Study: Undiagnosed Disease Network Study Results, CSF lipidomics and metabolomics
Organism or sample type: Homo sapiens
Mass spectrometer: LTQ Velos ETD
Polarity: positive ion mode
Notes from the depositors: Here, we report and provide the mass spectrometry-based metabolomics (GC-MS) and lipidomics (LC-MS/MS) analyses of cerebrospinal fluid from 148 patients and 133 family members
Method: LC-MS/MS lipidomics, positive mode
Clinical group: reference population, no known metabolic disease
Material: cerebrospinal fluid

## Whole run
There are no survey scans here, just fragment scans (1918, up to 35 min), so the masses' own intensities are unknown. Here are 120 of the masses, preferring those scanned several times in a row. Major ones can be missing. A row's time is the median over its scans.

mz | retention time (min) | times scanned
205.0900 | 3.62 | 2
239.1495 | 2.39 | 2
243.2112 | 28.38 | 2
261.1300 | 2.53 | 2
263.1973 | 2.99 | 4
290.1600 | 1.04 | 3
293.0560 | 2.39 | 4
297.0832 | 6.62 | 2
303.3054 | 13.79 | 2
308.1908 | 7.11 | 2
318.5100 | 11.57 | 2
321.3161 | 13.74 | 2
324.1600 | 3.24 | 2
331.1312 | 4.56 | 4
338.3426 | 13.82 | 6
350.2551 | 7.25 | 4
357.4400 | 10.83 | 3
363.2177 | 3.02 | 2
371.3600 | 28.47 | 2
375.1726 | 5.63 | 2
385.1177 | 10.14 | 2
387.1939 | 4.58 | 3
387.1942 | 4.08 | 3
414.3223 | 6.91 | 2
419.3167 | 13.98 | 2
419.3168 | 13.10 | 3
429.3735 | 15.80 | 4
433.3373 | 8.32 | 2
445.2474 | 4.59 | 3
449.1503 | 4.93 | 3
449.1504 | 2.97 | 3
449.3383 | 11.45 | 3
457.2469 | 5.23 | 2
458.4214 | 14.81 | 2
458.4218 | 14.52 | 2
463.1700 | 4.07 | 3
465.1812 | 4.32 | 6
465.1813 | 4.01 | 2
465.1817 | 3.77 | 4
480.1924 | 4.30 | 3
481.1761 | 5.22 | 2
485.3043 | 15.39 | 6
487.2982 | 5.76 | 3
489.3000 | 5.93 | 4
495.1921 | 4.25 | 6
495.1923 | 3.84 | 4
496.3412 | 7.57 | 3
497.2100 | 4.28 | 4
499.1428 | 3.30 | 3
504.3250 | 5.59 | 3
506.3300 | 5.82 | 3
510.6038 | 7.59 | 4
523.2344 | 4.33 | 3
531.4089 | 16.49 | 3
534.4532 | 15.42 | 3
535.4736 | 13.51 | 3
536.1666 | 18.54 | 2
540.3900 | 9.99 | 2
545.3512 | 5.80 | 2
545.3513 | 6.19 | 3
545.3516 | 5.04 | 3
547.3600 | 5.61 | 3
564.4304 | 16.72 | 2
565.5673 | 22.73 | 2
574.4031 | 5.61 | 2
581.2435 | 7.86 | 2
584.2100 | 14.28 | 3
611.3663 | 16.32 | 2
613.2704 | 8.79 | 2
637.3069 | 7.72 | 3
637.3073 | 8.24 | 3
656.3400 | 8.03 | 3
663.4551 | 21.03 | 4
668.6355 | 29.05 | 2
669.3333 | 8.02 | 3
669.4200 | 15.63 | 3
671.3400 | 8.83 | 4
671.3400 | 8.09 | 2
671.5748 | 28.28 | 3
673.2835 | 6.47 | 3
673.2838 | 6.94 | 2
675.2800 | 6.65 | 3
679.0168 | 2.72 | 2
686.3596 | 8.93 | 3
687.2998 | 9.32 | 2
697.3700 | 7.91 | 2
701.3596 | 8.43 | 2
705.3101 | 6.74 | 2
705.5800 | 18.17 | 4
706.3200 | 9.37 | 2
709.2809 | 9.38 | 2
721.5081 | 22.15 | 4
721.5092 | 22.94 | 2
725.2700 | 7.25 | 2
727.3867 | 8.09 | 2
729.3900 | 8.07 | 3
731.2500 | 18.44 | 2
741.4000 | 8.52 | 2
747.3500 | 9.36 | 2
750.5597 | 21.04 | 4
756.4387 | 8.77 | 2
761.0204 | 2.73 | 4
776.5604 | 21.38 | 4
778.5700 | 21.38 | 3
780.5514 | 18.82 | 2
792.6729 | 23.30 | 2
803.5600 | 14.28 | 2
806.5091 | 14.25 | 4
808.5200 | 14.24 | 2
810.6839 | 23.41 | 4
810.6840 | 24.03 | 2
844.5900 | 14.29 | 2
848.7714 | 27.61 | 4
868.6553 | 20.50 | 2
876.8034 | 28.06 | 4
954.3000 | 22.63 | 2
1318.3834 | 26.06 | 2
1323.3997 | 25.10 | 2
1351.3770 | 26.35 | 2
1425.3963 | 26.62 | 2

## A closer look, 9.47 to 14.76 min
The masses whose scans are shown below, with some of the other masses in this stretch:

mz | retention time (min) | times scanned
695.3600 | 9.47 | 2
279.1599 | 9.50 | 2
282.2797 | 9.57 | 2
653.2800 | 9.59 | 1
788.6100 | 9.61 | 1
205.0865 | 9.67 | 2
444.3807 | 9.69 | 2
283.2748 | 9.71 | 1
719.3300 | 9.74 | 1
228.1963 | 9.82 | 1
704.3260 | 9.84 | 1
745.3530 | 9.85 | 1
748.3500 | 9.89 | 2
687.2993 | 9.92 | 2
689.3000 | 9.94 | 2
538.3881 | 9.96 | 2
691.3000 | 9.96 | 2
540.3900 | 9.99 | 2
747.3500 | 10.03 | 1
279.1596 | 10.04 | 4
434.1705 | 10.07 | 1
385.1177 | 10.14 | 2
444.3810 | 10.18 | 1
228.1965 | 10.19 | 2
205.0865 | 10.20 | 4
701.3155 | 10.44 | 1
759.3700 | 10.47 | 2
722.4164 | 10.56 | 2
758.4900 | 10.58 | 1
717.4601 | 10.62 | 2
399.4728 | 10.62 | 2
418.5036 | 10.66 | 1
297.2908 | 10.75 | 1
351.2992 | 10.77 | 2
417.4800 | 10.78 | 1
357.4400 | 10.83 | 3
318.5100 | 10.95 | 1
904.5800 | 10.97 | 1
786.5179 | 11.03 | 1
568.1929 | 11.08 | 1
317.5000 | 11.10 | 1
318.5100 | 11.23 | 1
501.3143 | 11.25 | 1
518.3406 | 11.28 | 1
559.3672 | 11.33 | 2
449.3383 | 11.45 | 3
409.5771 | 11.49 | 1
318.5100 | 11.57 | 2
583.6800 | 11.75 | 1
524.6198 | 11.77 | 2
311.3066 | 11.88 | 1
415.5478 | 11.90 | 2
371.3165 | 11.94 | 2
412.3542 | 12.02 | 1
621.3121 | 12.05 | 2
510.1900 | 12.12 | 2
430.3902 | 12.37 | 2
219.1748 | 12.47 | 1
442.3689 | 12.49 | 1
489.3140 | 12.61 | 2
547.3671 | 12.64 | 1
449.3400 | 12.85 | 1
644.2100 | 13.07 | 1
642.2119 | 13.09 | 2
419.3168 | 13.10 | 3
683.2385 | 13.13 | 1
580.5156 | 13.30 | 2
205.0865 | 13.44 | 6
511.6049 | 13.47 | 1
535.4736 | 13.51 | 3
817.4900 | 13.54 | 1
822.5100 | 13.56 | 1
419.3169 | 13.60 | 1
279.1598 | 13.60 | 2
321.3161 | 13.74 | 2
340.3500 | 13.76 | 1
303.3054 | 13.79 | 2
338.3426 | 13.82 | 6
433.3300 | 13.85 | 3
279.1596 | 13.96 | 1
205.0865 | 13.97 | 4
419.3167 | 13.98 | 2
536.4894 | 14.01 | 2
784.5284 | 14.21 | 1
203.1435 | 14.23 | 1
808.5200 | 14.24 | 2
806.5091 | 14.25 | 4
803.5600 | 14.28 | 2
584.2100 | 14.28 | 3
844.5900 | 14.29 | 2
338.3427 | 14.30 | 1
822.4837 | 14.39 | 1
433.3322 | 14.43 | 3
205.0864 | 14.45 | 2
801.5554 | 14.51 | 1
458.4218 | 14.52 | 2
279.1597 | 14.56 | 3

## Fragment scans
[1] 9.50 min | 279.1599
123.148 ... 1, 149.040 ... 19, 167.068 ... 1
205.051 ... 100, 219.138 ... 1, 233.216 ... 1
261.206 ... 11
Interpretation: Ion formula C16H23O4+; adduct and structure open. This scan alone may not settle the call. Much of the strong signal is not assigned to this ion.

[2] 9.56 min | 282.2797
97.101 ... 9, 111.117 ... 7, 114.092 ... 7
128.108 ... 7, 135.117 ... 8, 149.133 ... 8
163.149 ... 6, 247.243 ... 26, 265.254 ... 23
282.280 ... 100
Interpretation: Tentatively the lipid FA 18:1 amide (C18H35NO, [M+H]+). Estimated probability 0.53.
Fragment ions: 282.280 = C18H36NO+ precursor | 265.254 = C18H33O+ loss of NH3 | 247.243 = C18H31+ loss of H2O + NH3 | 149.133 = C11H17+ | 135.117 = C10H15+ | 128.108 = C7H14NO+ | 114.092 = C6H12NO+ | 111.117 = C8H15+ | 97.101 = C7H13+

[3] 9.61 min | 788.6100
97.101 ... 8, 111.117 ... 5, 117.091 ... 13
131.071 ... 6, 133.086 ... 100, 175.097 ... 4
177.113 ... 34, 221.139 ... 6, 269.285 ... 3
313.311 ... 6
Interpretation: Tentatively CCCCCCCCCCCCCCCCOCCOCCOCCOCCOCCOCCOCCOCCOCCOCCOCCOCCO or a related isomer (C40H82O13, [M+NH4]+). Estimated probability 0.58.
Fragment ions: 313.311 = C20H41O2+ | 221.139 = C10H21O5+ | 177.113 = C8H17O4+ | 133.086 = C6H13O3+ | 131.071 = C6H11O3+ | 117.091 = C6H13O2+ | 111.117 = C8H15+ | 97.101 = C7H13+

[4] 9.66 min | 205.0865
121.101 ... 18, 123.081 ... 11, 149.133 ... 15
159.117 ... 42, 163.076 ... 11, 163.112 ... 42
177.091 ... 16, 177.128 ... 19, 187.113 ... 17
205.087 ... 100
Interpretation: Ion formula C12H13O3+; adduct and structure open. This scan alone may not settle the call.

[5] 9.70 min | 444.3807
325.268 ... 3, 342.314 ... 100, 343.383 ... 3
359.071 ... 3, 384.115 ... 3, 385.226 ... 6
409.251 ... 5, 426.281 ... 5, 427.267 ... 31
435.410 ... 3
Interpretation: Tentative composition C24H50N3O4+. This scan alone may not settle the call. Estimated probability 0.69.

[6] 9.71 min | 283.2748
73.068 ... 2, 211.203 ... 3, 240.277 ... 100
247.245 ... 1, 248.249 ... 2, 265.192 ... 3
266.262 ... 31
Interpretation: Tentative composition C17H35N2O+. This scan alone may not settle the call. Much of the strong signal is not assigned to this ion.

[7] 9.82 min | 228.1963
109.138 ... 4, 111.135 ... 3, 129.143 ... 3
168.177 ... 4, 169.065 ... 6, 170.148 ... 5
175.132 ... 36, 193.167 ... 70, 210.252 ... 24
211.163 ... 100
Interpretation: Tentative composition C13H26NO2+. This scan alone may not settle the call. Much of the strong signal is not assigned to this ion.

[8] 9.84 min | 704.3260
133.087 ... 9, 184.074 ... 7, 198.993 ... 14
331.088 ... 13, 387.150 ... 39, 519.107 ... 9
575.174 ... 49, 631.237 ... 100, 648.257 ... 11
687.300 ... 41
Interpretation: Precursor loses NH3 to 687.300. Formula: undetermined. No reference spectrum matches.

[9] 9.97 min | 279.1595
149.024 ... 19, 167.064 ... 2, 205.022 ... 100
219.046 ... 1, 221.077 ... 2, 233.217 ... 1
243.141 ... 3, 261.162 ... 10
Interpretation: Tentative composition C16H23O4+. Much of the strong signal is not assigned to this ion.

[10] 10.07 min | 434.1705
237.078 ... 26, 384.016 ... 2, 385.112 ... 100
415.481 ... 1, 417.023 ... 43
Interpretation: Tentative composition C22H23F3N3O3+. Much of the strong signal is not assigned to this ion.

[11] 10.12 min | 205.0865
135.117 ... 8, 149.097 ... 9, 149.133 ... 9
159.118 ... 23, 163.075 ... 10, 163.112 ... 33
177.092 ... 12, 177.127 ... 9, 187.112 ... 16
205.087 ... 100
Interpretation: Tentative composition C12H13O3+. This scan alone may not settle the call.

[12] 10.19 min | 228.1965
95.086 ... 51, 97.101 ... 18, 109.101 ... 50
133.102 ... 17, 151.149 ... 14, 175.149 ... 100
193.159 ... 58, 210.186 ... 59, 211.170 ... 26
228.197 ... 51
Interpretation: Ion formula C13H26NO2+; adduct and structure open. Estimated probability 1.00.
Fragment ions: 228.197 = C13H26NO2+ precursor | 211.170 = C13H23O2+ loss of NH3 | 210.186 = C13H24NO+ loss of H2O | 193.159 = C13H21O+ loss of H2O + NH3 | 175.149 = C13H19+ loss of 2 H2O + NH3 | 151.149 = C11H19+ loss of C2H7NO2 | 133.102 = C10H13+ | 109.101 = C8H13+ | 97.101 = C7H13+ | 95.086 = C7H11+

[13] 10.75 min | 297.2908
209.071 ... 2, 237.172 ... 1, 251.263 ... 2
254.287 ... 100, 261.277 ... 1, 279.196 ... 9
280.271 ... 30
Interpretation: Ion formula C18H37N2O+; adduct and structure open. This scan alone may not settle the call. Much of the strong signal is not assigned to this ion.

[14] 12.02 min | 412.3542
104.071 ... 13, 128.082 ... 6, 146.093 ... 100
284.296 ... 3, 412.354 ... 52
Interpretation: C23H46N3O3+; most likely C23H45N3O3 as [M+H]+. No structure assigned. Estimated probability 0.97.
Candidates for C23H45N3O3 [M+H]+, with the chance of each: CCCCCCCCCCCCCCCCCC(=O)NC(=N)N(C)CC(=O)OC (in silico), p=0.13 | CCCCCCCCCCCCCCCCCC(=O)N(CCCC(=O)O)C(=N)N (in silico), p=0.03 | other, p=0.84
Fragment ions: 412.354 = C23H46N3O3+ precursor | 146.093 = C5H12N3O2+ | 128.082 = C5H10N3O+ | 104.071 = C4H10NO2+

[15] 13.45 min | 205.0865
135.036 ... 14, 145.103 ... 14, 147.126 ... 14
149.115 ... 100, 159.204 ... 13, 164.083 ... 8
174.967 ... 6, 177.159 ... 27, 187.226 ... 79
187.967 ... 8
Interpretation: Tentative composition C12H13O3+. This scan alone may not settle the call. Much of the strong signal is not assigned to this ion.

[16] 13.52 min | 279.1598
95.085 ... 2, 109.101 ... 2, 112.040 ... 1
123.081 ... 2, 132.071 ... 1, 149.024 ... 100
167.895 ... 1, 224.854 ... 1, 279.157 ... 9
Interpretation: Tentatively Dibutyl phthalate, CCCCOC(=O)c1ccccc1C(=O)OCCCC or a related isomer (C16H22O4, [M+H]+). Estimated probability 0.52.
Fragment ions: 279.157 = C16H23O4+ precursor | 149.024 = C8H5O3+

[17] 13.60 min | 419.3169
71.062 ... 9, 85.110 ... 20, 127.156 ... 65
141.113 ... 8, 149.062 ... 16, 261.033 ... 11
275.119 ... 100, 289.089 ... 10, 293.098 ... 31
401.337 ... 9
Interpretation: Tentative composition C26H43O4+. This scan alone may not settle the call. Much of the strong signal is not assigned to this ion.

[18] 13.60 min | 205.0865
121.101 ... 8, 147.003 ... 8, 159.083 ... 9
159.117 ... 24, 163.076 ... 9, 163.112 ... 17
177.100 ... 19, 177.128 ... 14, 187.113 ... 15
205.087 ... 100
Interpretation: Tentative composition C12H13O3+. This scan alone may not settle the call.

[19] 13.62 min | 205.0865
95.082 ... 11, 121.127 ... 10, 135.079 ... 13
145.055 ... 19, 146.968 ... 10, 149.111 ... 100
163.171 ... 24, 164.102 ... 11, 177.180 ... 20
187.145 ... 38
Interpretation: Ion formula C12H13O3+; adduct and structure open. This scan alone may not settle the call. Much of the strong signal is not assigned to this ion.

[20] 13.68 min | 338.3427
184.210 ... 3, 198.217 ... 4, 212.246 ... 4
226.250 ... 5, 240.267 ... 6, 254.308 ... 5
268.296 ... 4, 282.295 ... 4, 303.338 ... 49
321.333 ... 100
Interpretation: Tentative composition C22H44NO+. This scan alone may not settle the call. Much of the strong signal is not assigned to this ion.

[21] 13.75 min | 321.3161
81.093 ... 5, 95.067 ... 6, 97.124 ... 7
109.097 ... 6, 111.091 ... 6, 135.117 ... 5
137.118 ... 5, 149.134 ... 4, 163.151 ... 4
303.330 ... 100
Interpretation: Tentative composition C22H41O+. This ion alone may not settle the call. Much of the strong signal is not assigned to this ion.

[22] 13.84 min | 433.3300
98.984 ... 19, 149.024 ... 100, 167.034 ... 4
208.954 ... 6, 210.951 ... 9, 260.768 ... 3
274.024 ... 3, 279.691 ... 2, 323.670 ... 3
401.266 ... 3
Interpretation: Tentative composition C27H45O4+. Estimated probability 0.58.
Candidates for C27H44O4 [M+H]+, with the chance of each: 2-O-decyl 1-O-nonyl benzene-1,2-dicarboxylate, CCCCCCCCCCOC(=O)c1ccccc1C(=O)OCCCCCCCCC, p=0.16 | other, p=0.84
Fragment ions: 167.034 = C8H7O4+ | 149.024 = C8H5O3+

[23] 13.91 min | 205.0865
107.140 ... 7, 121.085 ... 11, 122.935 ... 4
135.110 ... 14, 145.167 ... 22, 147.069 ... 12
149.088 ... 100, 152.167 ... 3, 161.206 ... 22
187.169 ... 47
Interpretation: Tentative composition C12H13O3+. This scan alone may not settle the call. Much of the strong signal is not assigned to this ion.

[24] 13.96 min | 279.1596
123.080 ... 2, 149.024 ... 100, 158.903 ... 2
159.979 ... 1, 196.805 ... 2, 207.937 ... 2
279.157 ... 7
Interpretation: Tentatively Dibutyl phthalate, CCCCOC(=O)c1ccccc1C(=O)OCCCC or a related isomer (C16H22O4, [M+H]+). Estimated probability 0.52.
Fragment ions: 279.157 = C16H23O4+ precursor | 149.024 = C8H5O3+

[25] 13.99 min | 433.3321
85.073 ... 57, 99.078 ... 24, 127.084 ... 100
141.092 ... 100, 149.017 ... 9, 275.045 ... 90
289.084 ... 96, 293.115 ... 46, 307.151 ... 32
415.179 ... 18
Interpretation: Tentative composition C27H45O4+. This scan alone may not settle the call. Much of the strong signal is not assigned to this ion.

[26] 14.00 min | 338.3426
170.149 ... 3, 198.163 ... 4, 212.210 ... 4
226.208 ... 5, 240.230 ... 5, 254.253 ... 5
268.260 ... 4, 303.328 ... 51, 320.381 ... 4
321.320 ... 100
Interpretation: Ion formula C22H44NO+; adduct and structure open. This scan alone may not settle the call.

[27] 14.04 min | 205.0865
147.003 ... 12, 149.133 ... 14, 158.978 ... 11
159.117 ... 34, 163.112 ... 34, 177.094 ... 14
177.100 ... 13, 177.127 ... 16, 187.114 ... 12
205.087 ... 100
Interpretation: Tentative composition C12H13O3+. This scan alone may not settle the call.

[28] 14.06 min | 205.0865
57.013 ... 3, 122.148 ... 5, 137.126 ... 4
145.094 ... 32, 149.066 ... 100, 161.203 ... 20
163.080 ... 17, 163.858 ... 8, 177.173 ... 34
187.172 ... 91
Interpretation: Tentative composition C12H13O3+. This scan alone may not settle the call. Much of the strong signal is not assigned to this ion.

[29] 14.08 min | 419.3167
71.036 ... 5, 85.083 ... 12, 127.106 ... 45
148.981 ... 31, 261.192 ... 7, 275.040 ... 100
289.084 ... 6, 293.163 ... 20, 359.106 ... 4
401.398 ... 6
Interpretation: Ion formula C26H43O4+; adduct and structure open. This scan alone may not settle the call. Much of the strong signal is not assigned to this ion.

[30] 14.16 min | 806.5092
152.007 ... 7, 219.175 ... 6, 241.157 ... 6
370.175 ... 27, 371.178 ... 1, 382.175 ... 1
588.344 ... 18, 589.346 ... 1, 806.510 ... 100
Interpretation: Tentatively CC(C)Cc1cc(Cn2c(=O)n(Cc3cc(CC(C)C)c(O)c(C(C)(C)C)c3)c(=O)n(Cc3cc(CC(C)C)c(O)c(C(C)(C)C)c3)c2=O)cc(C(C)(C)C)c1O or a related isomer (C48H69N3O6, [M+Na]+). Estimated probability 0.51. Class: Benzene and substituted derivatives.
Fragment ions: 806.510 = C48H69N3NaO6+ precursor | 370.175 = C18H25N3NaO4+ | 241.157 = C15H22NaO+ | 219.175 = C15H23O+ | 152.007 = C3H3N3NaO3+

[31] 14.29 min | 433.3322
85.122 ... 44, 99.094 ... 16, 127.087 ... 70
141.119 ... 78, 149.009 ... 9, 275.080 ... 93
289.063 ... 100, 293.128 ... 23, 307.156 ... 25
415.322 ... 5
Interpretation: Tentative composition C27H45O4+. This scan alone may not settle the call. Much of the strong signal is not assigned to this ion.

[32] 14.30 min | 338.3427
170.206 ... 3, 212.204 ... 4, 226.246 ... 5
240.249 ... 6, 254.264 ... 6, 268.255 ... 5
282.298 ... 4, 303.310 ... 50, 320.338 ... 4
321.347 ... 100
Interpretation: Ion formula C22H44NO+; adduct and structure open. This scan alone may not settle the call.

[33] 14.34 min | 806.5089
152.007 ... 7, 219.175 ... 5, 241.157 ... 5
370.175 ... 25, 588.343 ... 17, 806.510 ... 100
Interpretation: Tentatively CC(C)Cc1cc(Cn2c(=O)n(Cc3cc(CC(C)C)c(O)c(C(C)(C)C)c3)c(=O)n(Cc3cc(CC(C)C)c(O)c(C(C)(C)C)c3)c2=O)cc(C(C)(C)C)c1O or a related isomer (C48H69N3O6, [M+Na]+). Estimated probability 0.51.
Fragment ions: 806.510 = C48H69N3NaO6+ precursor | 370.175 = C18H25N3NaO4+ | 241.157 = C15H22NaO+ | 219.175 = C15H23O+ | 152.007 = C3H3N3NaO3+

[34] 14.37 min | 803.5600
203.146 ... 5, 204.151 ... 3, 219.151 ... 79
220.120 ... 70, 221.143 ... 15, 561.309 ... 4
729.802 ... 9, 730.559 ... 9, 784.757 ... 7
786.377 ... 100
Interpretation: Tentative composition C48H73N4O6+. What was isolated is the M+2 isotope of that ion.

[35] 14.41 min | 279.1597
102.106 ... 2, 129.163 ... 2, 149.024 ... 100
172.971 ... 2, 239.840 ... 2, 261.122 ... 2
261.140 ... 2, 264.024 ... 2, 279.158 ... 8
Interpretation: C16H23O4+; most likely C16H22O4 as [M+H]+. No structure assigned. Estimated probability 0.84. Class: Benzene and substituted derivatives.
Fragment ions: 279.158 = C16H23O4+ precursor | 149.024 = C8H5O3+

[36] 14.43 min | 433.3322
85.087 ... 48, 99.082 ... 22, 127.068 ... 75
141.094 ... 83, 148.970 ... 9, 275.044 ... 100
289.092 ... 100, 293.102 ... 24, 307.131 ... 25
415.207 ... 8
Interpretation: Tentative composition C27H45O4+. This scan alone may not settle the call. Much of the strong signal is not assigned to this ion.

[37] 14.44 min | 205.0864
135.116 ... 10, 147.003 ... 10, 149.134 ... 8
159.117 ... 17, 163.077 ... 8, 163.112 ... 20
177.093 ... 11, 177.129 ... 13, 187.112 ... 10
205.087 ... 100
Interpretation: Tentative composition C12H13O3+. This scan alone may not settle the call.

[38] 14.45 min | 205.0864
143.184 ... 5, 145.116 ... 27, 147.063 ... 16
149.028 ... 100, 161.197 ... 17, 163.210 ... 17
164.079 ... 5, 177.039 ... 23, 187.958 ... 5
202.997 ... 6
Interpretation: Tentative composition C12H13O3+. This scan alone may not settle the call. Much of the strong signal is not assigned to this ion.

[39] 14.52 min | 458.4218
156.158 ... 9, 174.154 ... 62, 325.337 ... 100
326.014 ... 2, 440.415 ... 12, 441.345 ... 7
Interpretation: Tentative composition C27H56NO4+.

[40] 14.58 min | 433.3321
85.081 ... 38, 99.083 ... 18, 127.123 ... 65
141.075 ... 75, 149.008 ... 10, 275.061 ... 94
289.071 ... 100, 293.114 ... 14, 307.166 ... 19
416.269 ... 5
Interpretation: Tentative composition C27H45O4+. This scan alone may not settle the call. Much of the strong signal is not assigned to this ion.

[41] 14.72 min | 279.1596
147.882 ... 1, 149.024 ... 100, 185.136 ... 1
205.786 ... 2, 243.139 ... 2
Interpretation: C16H23O4+; most likely C16H22O4 as [M+H]+. No structure assigned. Estimated probability 0.78.
Fragment ions: 149.024 = C8H5O3+

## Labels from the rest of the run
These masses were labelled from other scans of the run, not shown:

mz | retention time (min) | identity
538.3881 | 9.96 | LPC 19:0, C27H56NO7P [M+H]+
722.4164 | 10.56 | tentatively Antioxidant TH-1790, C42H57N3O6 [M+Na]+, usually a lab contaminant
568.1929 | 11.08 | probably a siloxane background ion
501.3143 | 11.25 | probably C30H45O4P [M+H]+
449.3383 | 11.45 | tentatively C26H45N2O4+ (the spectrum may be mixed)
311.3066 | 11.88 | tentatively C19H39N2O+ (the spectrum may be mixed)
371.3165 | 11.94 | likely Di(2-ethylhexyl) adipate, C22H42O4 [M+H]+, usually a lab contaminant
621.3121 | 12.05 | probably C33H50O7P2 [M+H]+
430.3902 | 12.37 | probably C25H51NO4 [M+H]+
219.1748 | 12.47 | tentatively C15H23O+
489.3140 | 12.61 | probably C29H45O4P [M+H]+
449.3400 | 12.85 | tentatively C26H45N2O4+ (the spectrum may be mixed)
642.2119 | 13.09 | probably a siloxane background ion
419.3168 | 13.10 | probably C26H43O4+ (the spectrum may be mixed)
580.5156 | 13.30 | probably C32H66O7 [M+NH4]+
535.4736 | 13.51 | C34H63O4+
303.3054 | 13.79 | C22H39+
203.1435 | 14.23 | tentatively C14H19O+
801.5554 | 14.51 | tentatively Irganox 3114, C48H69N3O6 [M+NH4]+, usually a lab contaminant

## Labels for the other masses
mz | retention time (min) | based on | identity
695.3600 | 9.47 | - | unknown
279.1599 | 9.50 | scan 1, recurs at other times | probably C16H23O4+ (the spectrum may be mixed) (perhaps background, or a peak's tail)
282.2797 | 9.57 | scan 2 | tentatively FA 18:1 amide, C18H35NO [M+H]+, usually a lab contaminant
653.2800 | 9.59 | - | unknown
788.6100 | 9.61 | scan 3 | tentatively CCCCCCCCCCCCCCCCOCCOCCOCCOCCOCCOCCOCCOCCOCCOCCOCCOCCO or an isomer, C40H82O13 [M+NH4]+, usually a lab contaminant
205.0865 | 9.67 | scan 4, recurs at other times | probably C12H13O3+ (perhaps background, or a peak's tail)
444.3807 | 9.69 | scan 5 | tentatively C24H50N3O4+
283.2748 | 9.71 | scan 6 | tentatively C17H35N2O+ (the spectrum may be mixed)
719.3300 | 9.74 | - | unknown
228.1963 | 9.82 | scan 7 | tentatively C13H26NO2+ (the spectrum may be mixed)
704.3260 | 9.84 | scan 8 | unknown
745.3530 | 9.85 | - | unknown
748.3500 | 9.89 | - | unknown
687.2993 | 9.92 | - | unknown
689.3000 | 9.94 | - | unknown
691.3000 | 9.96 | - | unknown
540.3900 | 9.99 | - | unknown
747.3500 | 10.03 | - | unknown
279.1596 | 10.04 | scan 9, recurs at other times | tentatively C16H23O4+ (the spectrum may be mixed) (perhaps background, or a peak's tail)
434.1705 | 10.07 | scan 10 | tentatively C22H23F3N3O3+ (the spectrum may be mixed)
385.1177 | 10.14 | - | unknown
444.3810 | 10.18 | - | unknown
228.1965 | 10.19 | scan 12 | C13H26NO2+
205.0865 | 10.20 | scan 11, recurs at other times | tentatively C12H13O3+ (perhaps background, or a peak's tail)
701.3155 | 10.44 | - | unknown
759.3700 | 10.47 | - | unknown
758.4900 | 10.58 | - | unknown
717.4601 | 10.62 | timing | probably [M+NH4]+ of the molecule that gives 722.4164 (tentatively Antioxidant TH-1790), usually a lab contaminant
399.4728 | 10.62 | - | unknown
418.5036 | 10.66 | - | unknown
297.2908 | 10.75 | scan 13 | probably C18H37N2O+ (the spectrum may be mixed)
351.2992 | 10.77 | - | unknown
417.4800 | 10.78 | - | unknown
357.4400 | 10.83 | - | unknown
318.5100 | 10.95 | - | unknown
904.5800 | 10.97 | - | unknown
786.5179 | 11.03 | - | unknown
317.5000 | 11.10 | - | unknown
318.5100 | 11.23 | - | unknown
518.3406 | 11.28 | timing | probably [M+NH4]+ of the molecule that gives 501.3143 (C30H45O4P)
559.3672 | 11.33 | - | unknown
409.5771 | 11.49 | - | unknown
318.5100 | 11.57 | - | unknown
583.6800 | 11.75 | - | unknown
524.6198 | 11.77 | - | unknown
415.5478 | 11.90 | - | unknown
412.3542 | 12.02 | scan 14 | probably C23H45N3O3 [M+H]+
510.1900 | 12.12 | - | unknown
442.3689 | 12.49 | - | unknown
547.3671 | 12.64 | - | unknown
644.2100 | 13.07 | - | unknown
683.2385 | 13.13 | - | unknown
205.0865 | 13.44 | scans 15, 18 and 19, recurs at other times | tentatively C12H13O3+ (the spectrum may be mixed) (perhaps background, or a peak's tail)
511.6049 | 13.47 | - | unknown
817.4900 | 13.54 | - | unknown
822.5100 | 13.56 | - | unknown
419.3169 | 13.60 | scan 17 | tentatively C26H43O4+ (the spectrum may be mixed)
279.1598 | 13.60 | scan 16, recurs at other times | tentatively Dibutyl phthalate or an isomer, C16H22O4 [M+H]+, usually a lab contaminant (perhaps background, or a peak's tail)
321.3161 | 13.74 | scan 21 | tentatively C22H41O+ (the spectrum may be mixed)
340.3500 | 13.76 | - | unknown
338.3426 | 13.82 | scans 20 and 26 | tentatively C22H44NO+ (the spectrum may be mixed)
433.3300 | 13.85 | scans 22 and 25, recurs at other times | tentatively C27H45O4+ (perhaps background, or a peak's tail)
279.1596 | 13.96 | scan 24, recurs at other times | tentatively Dibutyl phthalate or an isomer, C16H22O4 [M+H]+, usually a lab contaminant (perhaps background, or a peak's tail)
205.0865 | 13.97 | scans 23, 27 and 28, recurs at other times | tentatively C12H13O3+ (the spectrum may be mixed) (perhaps background, or a peak's tail)
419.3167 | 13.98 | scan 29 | probably C26H43O4+ (the spectrum may be mixed)
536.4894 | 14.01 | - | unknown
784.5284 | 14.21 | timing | probably [M+H]+ of the molecule that gives 806.5091 (C48H69N3O6), usually a lab contaminant
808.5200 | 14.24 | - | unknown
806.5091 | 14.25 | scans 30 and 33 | tentatively CC(C)Cc1cc(Cn2c(=O)n(Cc3cc(CC(C)C)c(O)c(C(C)(C)C)c3)c(=O)n(Cc3cc(CC(C)C)c(O)c(C(C)(C)C)c3)c2=O)cc(C(C)(C)C)c1O or an isomer, C48H69N3O6 [M+Na]+, usually a lab contaminant
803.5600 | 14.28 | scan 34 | perhaps an isotope peak of C48H73N4O6+
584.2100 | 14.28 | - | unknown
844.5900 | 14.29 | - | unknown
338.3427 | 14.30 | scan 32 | probably C22H44NO+
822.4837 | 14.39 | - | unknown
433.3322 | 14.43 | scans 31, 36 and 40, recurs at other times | tentatively C27H45O4+ (the spectrum may be mixed) (perhaps background, or a peak's tail)
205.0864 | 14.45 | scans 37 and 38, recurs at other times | tentatively C12H13O3+ (perhaps background, or a peak's tail)
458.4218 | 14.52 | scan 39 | tentatively C27H56NO4+
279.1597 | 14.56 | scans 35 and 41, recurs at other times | probably C16H22O4 [M+H]+ (perhaps background, or a peak's tail)

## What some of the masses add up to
- At 10.56 min, 2 masses probably come from one molecule, tentatively Antioxidant TH-1790 (C42H57N3O6), usually a lab contaminant: 722.4164 [M+Na]+ and 717.4601 [M+NH4]+.
- At 11.25 min, 2 masses probably come from one molecule, C30H45O4P: 501.3143 [M+H]+ and 518.3406 [M+NH4]+.
- At 14.25 min, 2 masses probably come from one molecule, tentatively CC(C)Cc1cc(Cn2c(=O)n(Cc3cc(CC(C)C)c(O)c(C(C)(C)C)c3)c(=O)n(Cc3cc(CC(C)C)c(O)c(C(C)(C)C)c3)c2=O)cc(C(C)(C)C)c1O or an isomer (C48H69N3O6), usually a lab contaminant: 806.5091 [M+Na]+ and 784.5284 [M+H]+.